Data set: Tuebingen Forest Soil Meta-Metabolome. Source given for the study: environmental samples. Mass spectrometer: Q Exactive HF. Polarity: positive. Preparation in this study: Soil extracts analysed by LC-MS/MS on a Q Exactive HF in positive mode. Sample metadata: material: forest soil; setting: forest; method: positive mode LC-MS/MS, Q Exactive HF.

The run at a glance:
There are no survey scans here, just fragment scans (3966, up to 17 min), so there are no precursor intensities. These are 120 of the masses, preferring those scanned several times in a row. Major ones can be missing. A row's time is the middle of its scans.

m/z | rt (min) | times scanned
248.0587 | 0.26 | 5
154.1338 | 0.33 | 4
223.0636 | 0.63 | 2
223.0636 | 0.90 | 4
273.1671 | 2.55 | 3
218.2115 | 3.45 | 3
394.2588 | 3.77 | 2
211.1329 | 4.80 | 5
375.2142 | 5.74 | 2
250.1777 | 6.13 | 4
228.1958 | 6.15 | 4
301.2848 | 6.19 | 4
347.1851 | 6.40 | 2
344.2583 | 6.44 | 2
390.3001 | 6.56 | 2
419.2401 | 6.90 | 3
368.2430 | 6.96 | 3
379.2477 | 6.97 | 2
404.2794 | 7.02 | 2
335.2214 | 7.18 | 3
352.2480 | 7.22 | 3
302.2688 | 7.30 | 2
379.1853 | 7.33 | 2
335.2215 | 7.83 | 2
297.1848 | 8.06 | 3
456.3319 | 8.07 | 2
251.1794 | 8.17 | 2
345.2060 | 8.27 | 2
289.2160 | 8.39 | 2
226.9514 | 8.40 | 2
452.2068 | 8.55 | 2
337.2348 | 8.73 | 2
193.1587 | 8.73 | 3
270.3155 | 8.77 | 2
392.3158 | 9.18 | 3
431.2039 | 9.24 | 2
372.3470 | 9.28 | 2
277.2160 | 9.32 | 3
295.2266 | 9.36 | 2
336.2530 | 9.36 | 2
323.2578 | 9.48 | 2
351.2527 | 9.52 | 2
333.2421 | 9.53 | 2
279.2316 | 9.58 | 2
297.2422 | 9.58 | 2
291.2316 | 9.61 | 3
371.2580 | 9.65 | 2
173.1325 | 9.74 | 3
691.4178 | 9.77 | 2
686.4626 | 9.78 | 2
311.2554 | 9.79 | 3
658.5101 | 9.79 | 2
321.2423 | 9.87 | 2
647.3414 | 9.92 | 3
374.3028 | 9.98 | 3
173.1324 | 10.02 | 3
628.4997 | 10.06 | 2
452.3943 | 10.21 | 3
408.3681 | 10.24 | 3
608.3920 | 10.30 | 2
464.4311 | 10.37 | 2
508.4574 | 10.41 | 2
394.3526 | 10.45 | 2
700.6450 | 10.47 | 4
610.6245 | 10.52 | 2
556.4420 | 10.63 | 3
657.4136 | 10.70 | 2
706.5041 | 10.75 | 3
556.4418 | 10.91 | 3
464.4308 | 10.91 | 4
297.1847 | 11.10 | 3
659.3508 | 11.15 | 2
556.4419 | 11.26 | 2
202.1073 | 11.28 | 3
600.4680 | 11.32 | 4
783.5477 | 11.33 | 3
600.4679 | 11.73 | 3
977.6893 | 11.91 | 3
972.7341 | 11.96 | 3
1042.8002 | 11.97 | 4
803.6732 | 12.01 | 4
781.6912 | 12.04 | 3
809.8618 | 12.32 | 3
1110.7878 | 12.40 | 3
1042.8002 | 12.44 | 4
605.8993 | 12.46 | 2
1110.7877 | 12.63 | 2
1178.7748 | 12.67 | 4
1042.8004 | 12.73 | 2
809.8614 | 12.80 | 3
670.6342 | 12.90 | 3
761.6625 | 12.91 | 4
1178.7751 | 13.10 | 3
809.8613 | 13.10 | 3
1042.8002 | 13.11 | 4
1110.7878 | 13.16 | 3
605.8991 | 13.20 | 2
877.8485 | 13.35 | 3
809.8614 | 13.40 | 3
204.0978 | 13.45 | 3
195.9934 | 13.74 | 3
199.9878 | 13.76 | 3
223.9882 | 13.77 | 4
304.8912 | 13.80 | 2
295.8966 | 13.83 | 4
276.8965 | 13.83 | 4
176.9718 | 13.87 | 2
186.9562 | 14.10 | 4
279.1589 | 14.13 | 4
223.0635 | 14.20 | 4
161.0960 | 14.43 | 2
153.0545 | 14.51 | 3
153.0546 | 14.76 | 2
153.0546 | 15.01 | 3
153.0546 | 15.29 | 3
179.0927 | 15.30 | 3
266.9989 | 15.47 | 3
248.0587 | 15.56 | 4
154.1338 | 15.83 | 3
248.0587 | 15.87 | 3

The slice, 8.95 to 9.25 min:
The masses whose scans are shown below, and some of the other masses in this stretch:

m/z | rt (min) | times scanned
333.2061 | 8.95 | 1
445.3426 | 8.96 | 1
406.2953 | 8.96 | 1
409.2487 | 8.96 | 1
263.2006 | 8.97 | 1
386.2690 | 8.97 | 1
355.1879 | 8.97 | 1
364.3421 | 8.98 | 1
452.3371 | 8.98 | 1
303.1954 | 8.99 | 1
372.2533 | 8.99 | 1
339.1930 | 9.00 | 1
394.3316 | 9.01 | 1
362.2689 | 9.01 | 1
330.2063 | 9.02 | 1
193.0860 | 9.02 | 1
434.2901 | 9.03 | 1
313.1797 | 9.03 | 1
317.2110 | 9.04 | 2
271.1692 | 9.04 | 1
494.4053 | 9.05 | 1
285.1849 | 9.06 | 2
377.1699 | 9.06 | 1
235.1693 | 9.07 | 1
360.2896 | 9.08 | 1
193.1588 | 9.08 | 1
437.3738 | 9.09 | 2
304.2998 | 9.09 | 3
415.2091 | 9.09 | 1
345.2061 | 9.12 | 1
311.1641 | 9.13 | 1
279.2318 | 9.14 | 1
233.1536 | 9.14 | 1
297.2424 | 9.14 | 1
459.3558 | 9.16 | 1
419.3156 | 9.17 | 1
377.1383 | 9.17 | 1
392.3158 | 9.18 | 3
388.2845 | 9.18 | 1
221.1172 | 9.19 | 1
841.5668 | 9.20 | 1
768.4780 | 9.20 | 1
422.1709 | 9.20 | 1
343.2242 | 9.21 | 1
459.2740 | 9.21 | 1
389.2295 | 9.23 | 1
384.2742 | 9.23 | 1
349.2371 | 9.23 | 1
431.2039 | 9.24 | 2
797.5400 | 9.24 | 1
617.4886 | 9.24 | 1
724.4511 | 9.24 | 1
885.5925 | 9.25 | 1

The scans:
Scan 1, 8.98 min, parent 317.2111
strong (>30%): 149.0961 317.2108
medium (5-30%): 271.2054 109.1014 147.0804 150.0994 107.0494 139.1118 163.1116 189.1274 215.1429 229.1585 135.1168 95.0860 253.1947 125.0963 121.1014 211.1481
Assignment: The ion is C20H29O3+. (p = 1.00). Class: Prenol lipids.
Peaks:
317.2108 C20H29O3+ (precursor)
271.2054 C19H27O+
253.1947 C19H25+
229.1585 C16H21O+
215.1429 C15H19O+
211.1481 C16H19+
189.1274 C13H17O+
163.1116 C11H15O+
149.0961 C10H13O+
147.0804 C10H11O+
139.1118 C9H15O+
135.1168 C10H15+
125.0963 C8H13O+
121.1014 C9H13+
109.1014 C8H13+
107.0494 C7H7O+
95.0860 C7H11+

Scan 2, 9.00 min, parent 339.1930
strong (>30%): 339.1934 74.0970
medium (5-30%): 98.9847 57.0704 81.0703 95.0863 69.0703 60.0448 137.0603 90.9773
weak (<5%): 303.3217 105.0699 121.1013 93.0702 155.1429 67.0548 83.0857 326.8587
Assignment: Tentative composition C20H28NaO3+.

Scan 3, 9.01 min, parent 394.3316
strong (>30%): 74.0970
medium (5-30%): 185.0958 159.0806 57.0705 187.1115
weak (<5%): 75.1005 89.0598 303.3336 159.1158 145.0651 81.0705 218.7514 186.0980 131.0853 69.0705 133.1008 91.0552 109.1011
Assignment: The ion is C24H44NO3+. (p = 0.97).
Peaks:
187.1115 C13H15O+
185.0958 C13H13O+
159.0806 C11H11O+
74.0970 C4H12N+
57.0705 C4H9+

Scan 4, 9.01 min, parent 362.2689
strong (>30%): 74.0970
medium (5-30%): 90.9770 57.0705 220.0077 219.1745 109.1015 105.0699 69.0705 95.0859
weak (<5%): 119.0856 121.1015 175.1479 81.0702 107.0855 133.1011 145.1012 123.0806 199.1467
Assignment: The ion is C22H36NO3+. (p = 0.99).
Peaks:
219.1745 C15H23O+
175.1479 C13H19+
133.1011 C10H13+
121.1015 C9H13+
119.0856 C9H11+
109.1015 C8H13+
107.0855 C8H11+
105.0699 C8H9+
95.0859 C7H11+
81.0702 C6H9+
69.0705 C5H9+
57.0705 C4H9+

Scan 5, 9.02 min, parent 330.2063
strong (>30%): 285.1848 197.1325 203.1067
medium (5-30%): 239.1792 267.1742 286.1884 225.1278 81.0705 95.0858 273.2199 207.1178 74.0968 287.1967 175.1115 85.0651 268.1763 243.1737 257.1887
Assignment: Ion C20H28NO3+, likely [M+NH4]+ of C20H24O3; structure open. (p = 0.72).
Peaks:
285.1848 C19H25O2+
267.1742 C19H23O+
239.1792 C18H23+
225.1278 C16H17O+
203.1067 C13H15O2+
197.1325 C15H17+
175.1115 C12H15O+
95.0858 C7H11+
85.0651 C5H9O+
81.0705 C6H9+

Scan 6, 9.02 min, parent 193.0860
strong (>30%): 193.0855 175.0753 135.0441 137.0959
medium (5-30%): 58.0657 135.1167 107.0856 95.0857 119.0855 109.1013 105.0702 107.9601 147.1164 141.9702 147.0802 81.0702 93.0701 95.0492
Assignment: The ion is C11H13O3+. (p = 0.98).
Peaks:
193.0855 C11H13O3+ (precursor)
175.0753 C11H11O2+
147.0802 C10H11O+
137.0959 C9H13O+
135.0441 C8H7O2+
119.0855 C9H11+
109.1013 C8H13+
107.0856 C8H11+
105.0702 C8H9+
95.0857 C7H11+
95.0492 C6H7O+
93.0701 C7H9+
81.0702 C6H9+

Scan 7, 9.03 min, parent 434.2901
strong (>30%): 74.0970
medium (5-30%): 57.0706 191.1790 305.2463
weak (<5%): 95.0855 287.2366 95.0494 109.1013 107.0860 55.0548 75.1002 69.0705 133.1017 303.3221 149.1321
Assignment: Tentative composition C25H40NO5+. This ion alone may not settle the call. (p = 0.69).
Peaks:
191.1790 C14H23+
74.0970 C4H12N+
57.0706 C4H9+

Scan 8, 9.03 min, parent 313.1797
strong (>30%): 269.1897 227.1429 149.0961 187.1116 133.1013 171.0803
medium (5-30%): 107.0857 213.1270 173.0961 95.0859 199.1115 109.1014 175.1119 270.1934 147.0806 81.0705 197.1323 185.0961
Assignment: Comes out with scan 5, and together they fit one molecule, C20H24O3, as [M+NH4]+ there and [M+H]+ here. The ion is then C20H25O3+.
Peaks:
269.1897 C19H25O+
227.1429 C16H19O+
213.1270 C15H17O+
199.1115 C14H15O+
197.1323 C15H17+
187.1116 C13H15O+
185.0961 C13H13O+
175.1119 C12H15O+
173.0961 C12H13O+
171.0803 C12H11O+
149.0961 C10H13O+
147.0806 C10H11O+
133.1013 C10H13+
109.1014 C8H13+
107.0857 C8H11+
95.0859 C7H11+
81.0705 C6H9+

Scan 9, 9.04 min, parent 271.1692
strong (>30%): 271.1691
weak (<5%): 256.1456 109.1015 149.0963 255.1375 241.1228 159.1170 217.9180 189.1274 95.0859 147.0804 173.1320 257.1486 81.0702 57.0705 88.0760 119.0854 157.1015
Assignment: Fragments with one fitting formula: 159.1170 C12H15+, 157.1015 C12H13+, 149.0963 C10H13O+, 147.0804 C10H11O+, 119.0854 C9H11+, 109.1015 C8H13+, 95.0859 C7H11+, 81.0702 C6H9+.

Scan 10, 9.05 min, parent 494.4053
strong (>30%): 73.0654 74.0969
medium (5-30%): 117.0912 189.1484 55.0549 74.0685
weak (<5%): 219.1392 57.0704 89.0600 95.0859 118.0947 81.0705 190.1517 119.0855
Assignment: Tentative composition C26H56NO7+. This spectrum alone may not be enough to confirm it. (p = 0.67).
Peaks:
219.1392 C14H19O2+
189.1484 C10H21O3+
117.0912 C6H13O2+
73.0654 C4H9O+
57.0704 C4H9+
55.0549 C4H7+

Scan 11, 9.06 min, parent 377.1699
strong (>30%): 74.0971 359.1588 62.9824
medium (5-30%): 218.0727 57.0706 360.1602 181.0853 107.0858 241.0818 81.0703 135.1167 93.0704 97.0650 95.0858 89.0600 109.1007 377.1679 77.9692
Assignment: Fragments with one fitting formula: 135.1167 C10H15+, 107.0858 C8H11+, 97.0650 C6H9O+, 95.0858 C7H11+, 93.0704 C7H9+, 89.0600 C4H9O2+, 81.0703 C6H9+.

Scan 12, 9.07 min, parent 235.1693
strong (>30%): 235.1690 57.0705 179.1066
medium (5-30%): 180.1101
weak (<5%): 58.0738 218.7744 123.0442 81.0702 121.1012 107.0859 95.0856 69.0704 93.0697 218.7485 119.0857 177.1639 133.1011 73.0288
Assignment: Likely 3,5-Ditert-butyl-4-hydroxybenzaldehyde, CC(C)(C)c1cc(C=O)cc(C(C)(C)C)c1O (C15H22O2, [M+H]+). (p = 0.85).
Candidates for C15H22O2 [M+H]+, with the chance of each:
3,5-Ditert-butyl-4-hydroxybenzaldehyde, CC(C)(C)c1cc(C=O)cc(C(C)(C)C)c1O (0.85)
3,5-Di-tert-butylsalicylaldehyde, CC(C)(C)c1cc(C=O)c(O)c(C(C)(C)C)c1 (0.06)
not listed (0.09)
Peaks:
235.1690 C15H23O2+ (precursor)
179.1066 C11H15O2+
123.0442 C7H7O2+
121.1012 C9H13+
107.0859 C8H11+
95.0856 C7H11+
93.0697 C7H9+
81.0702 C6H9+
69.0704 C5H9+
57.0705 C4H9+

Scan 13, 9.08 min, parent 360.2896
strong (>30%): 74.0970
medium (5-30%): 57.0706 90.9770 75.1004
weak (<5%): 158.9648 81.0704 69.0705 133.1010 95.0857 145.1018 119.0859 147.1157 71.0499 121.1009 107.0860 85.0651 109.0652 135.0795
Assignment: Tentative composition C23H38NO2+. (p = 0.80).
Peaks:
74.0970 C4H12N+
57.0706 C4H9+

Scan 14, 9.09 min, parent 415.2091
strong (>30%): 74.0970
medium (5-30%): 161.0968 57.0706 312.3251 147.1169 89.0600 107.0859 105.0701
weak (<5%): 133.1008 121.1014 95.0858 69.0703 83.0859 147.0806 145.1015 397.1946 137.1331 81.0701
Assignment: The ion is C22H32NaO6+. A better scan would help confirm this. Much of the strong signal is not assigned to this ion.

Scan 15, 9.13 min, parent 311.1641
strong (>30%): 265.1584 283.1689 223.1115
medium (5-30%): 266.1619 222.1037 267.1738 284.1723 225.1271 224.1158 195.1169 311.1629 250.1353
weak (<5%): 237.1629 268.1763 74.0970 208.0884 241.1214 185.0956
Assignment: The ion is C20H23O3+. (p = 0.97).
Peaks:
311.1629 C20H23O3+ (precursor)
283.1689 C19H23O2+
267.1738 C19H23O+
265.1584 C19H21O+
225.1271 C16H17O+
223.1115 C16H15O+
222.1037 C16H14O+•
195.1169 C15H15+

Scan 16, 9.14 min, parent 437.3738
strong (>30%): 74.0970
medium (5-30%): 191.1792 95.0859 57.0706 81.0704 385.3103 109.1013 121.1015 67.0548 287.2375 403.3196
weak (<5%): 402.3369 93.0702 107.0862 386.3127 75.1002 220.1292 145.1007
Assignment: The ion is C26H49N2O3+. This ion alone may not settle the call. (p = 0.91).
Peaks:
402.3369 C26H44NO2+
191.1792 C14H23+
121.1015 C9H13+
109.1013 C8H13+
107.0862 C8H11+
95.0859 C7H11+
93.0702 C7H9+
81.0704 C6H9+
74.0970 C4H12N+
67.0548 C5H7+
57.0706 C4H9+

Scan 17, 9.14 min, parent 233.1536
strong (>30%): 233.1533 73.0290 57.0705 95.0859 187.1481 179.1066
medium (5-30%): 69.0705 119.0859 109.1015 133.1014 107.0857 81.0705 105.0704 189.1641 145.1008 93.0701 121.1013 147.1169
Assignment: The ion is C15H21O2+. (p = 1.00).
Peaks:
233.1533 C15H21O2+ (precursor)
189.1641 C14H21+
187.1481 C14H19+
179.1066 C11H15O2+
147.1169 C11H15+
145.1008 C11H13+
133.1014 C10H13+
121.1013 C9H13+
119.0859 C9H11+
109.1015 C8H13+
107.0857 C8H11+
105.0704 C8H9+
95.0859 C7H11+
93.0701 C7H9+
81.0705 C6H9+
73.0290 C3H5O2+
69.0705 C5H9+
57.0705 C4H9+

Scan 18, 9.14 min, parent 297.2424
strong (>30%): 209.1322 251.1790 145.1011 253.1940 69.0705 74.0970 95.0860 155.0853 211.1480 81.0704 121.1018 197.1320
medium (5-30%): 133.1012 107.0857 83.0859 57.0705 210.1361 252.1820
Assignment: The ion is C18H33O3+.

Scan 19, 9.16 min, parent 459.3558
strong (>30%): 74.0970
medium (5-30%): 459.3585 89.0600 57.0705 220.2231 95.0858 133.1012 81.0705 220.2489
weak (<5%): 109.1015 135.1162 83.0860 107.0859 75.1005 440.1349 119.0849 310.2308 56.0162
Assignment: Fragments with one fitting formula: 133.1012 C10H13+, 95.0858 C7H11+, 89.0600 C4H9O2+, 81.0705 C6H9+, 74.0970 C4H12N+.

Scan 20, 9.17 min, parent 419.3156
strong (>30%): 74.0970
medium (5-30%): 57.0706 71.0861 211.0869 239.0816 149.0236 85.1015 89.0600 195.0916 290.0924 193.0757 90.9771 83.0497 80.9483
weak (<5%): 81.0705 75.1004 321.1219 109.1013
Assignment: Ion C26H43O4+, likely [M+H]+ of C26H42O4; structure open. Much of the strong signal is not assigned to this ion.

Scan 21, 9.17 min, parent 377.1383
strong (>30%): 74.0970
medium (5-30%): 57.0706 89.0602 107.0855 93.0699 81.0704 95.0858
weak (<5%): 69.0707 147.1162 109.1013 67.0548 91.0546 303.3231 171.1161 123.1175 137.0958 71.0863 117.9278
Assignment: Fragments with one fitting formula: 107.0855 C8H11+, 95.0858 C7H11+, 93.0699 C7H9+, 89.0602 C4H9O2+, 81.0704 C6H9+, 74.0970 C4H12N+.

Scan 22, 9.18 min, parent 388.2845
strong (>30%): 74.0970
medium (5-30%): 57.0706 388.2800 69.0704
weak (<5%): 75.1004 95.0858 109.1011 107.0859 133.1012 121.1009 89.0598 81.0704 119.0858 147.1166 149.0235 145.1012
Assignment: The ion is C24H38NO3+. (p = 1.00).
Peaks:
74.0970 C4H12N+
69.0704 C5H9+
57.0706 C4H9+

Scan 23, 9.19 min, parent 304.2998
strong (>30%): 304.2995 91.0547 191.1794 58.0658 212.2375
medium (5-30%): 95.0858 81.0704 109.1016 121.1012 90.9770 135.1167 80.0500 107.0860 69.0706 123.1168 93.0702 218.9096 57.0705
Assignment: Tentative composition C21H38N+. A better scan would help confirm this. (p = 0.86).
Candidates for C21H38N [M]+, with the chance of each:
Benzododecinium, CCCCCCCCCCCC[N+](C)(C)Cc1ccccc1 (0.42)
Cetylpyridinium, CCCCCCCCCCCCCCCC[n+]1ccccc1 (0.08)
not listed (0.50)
Peaks:
304.2995 C21H38N+ (precursor)
212.2375 C14H30N+
191.1794 C14H23+
135.1167 C10H15+
123.1168 C9H15+
121.1012 C9H13+
109.1016 C8H13+
107.0860 C8H11+
95.0858 C7H11+
93.0702 C7H9+
91.0547 C7H7+
81.0704 C6H9+
80.0500 C5H6N+
69.0706 C5H9+
58.0658 C3H8N+
57.0705 C4H9+

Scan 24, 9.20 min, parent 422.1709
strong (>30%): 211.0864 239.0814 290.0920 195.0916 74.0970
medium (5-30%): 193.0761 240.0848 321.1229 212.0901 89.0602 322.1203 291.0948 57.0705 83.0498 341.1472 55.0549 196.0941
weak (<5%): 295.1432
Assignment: Tentative composition C23H24N3O5+. (p = 0.52).
Peaks:
322.1203 C20H18O4+•
321.1229 C19H17N2O3+
290.0920 C17H12N3O2+
239.0814 C14H11N2O2+
211.0864 C13H11N2O+
195.0916 C13H11N2+
193.0761 C13H9N2+
83.0498 C5H7O+
74.0970 C4H12N+
57.0705 C4H9+
55.0549 C4H7+

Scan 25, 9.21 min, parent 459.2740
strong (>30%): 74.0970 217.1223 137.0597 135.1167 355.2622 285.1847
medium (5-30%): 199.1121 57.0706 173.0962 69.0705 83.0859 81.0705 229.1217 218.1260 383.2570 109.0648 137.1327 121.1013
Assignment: Tentative composition C27H39O6+. (p = 0.61).
Peaks:
285.1847 C19H25O2+
217.1223 C14H17O2+
199.1121 C14H15O+
173.0962 C12H13O+
137.1327 C10H17+
137.0597 C8H9O2+
135.1167 C10H15+
121.1013 C9H13+
109.0648 C7H9O+
83.0859 C6H11+
81.0705 C6H9+
69.0705 C5H9+
57.0706 C4H9+

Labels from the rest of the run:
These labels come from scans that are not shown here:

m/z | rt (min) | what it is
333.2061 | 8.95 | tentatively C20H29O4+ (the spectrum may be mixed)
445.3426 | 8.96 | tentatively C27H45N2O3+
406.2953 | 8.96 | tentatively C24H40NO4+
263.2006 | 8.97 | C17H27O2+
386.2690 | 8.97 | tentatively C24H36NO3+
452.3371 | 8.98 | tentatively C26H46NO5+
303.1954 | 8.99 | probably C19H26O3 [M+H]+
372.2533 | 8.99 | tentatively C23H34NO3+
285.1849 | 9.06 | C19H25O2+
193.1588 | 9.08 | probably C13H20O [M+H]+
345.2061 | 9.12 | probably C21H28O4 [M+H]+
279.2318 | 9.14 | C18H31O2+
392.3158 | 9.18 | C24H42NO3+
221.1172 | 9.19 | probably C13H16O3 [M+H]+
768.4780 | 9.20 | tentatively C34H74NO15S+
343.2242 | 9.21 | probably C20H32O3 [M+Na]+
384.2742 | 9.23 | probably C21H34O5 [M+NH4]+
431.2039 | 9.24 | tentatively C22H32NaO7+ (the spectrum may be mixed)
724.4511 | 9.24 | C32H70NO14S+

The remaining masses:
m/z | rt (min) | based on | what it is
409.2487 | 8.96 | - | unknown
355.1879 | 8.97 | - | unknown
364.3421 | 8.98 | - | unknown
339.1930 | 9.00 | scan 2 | tentatively C20H28NaO3+
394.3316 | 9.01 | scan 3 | C24H44NO3+
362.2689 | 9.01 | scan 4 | C22H36NO3+
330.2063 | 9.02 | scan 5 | probably C20H24O3 [M+NH4]+
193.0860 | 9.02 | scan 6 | C11H13O3+
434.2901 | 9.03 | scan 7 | tentatively C25H40NO5+
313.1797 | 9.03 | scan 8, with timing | probably [M+H]+ of the molecule that gives 330.2063 (C20H24O3)
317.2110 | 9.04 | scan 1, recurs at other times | C20H29O3+ (perhaps background, or a peak's tail)
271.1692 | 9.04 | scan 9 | unknown
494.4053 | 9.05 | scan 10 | tentatively C26H56NO7+
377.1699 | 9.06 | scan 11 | unknown
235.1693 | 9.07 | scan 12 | likely 3,5-Ditert-butyl-4-hydroxybenzaldehyde, C15H22O2 [M+H]+, usually a lab contaminant
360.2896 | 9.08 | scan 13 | tentatively C23H38NO2+
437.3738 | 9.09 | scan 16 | probably C26H49N2O3+
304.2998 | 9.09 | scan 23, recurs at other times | tentatively C21H38N+ (perhaps background, or a peak's tail)
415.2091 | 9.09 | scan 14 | probably C22H32NaO6+ (the spectrum may be mixed)
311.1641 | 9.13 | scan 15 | C20H23O3+
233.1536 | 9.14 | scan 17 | C15H21O2+
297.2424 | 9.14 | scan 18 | probably C18H33O3+
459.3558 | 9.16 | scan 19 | unknown
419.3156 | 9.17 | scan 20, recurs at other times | probably C26H42O4 [M+H]+ (the spectrum may be mixed) (perhaps background, or a peak's tail)
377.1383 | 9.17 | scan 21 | unknown
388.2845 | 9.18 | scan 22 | C24H38NO3+
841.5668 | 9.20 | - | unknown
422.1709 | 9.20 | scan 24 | tentatively C23H24N3O5+
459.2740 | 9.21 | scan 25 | tentatively C27H39O6+
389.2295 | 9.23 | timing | probably [M+Na]+ of the molecule that gives 384.2742 (C21H34O5)
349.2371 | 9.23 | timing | probably [M+H-H2O]+ of the molecule that gives 384.2742 (C21H34O5)
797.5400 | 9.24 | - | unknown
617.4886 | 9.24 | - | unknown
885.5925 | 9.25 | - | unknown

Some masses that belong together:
- At 9.02 min, 2 masses probably come from one molecule, C20H24O3: 330.2063 [M+NH4]+ and 313.1797 [M+H]+.
- At 9.23 min, 3 masses probably come from one molecule, C21H34O5: 384.2742 [M+NH4]+, 389.2295 [M+Na]+ and 349.2371 [M+H-H2O]+.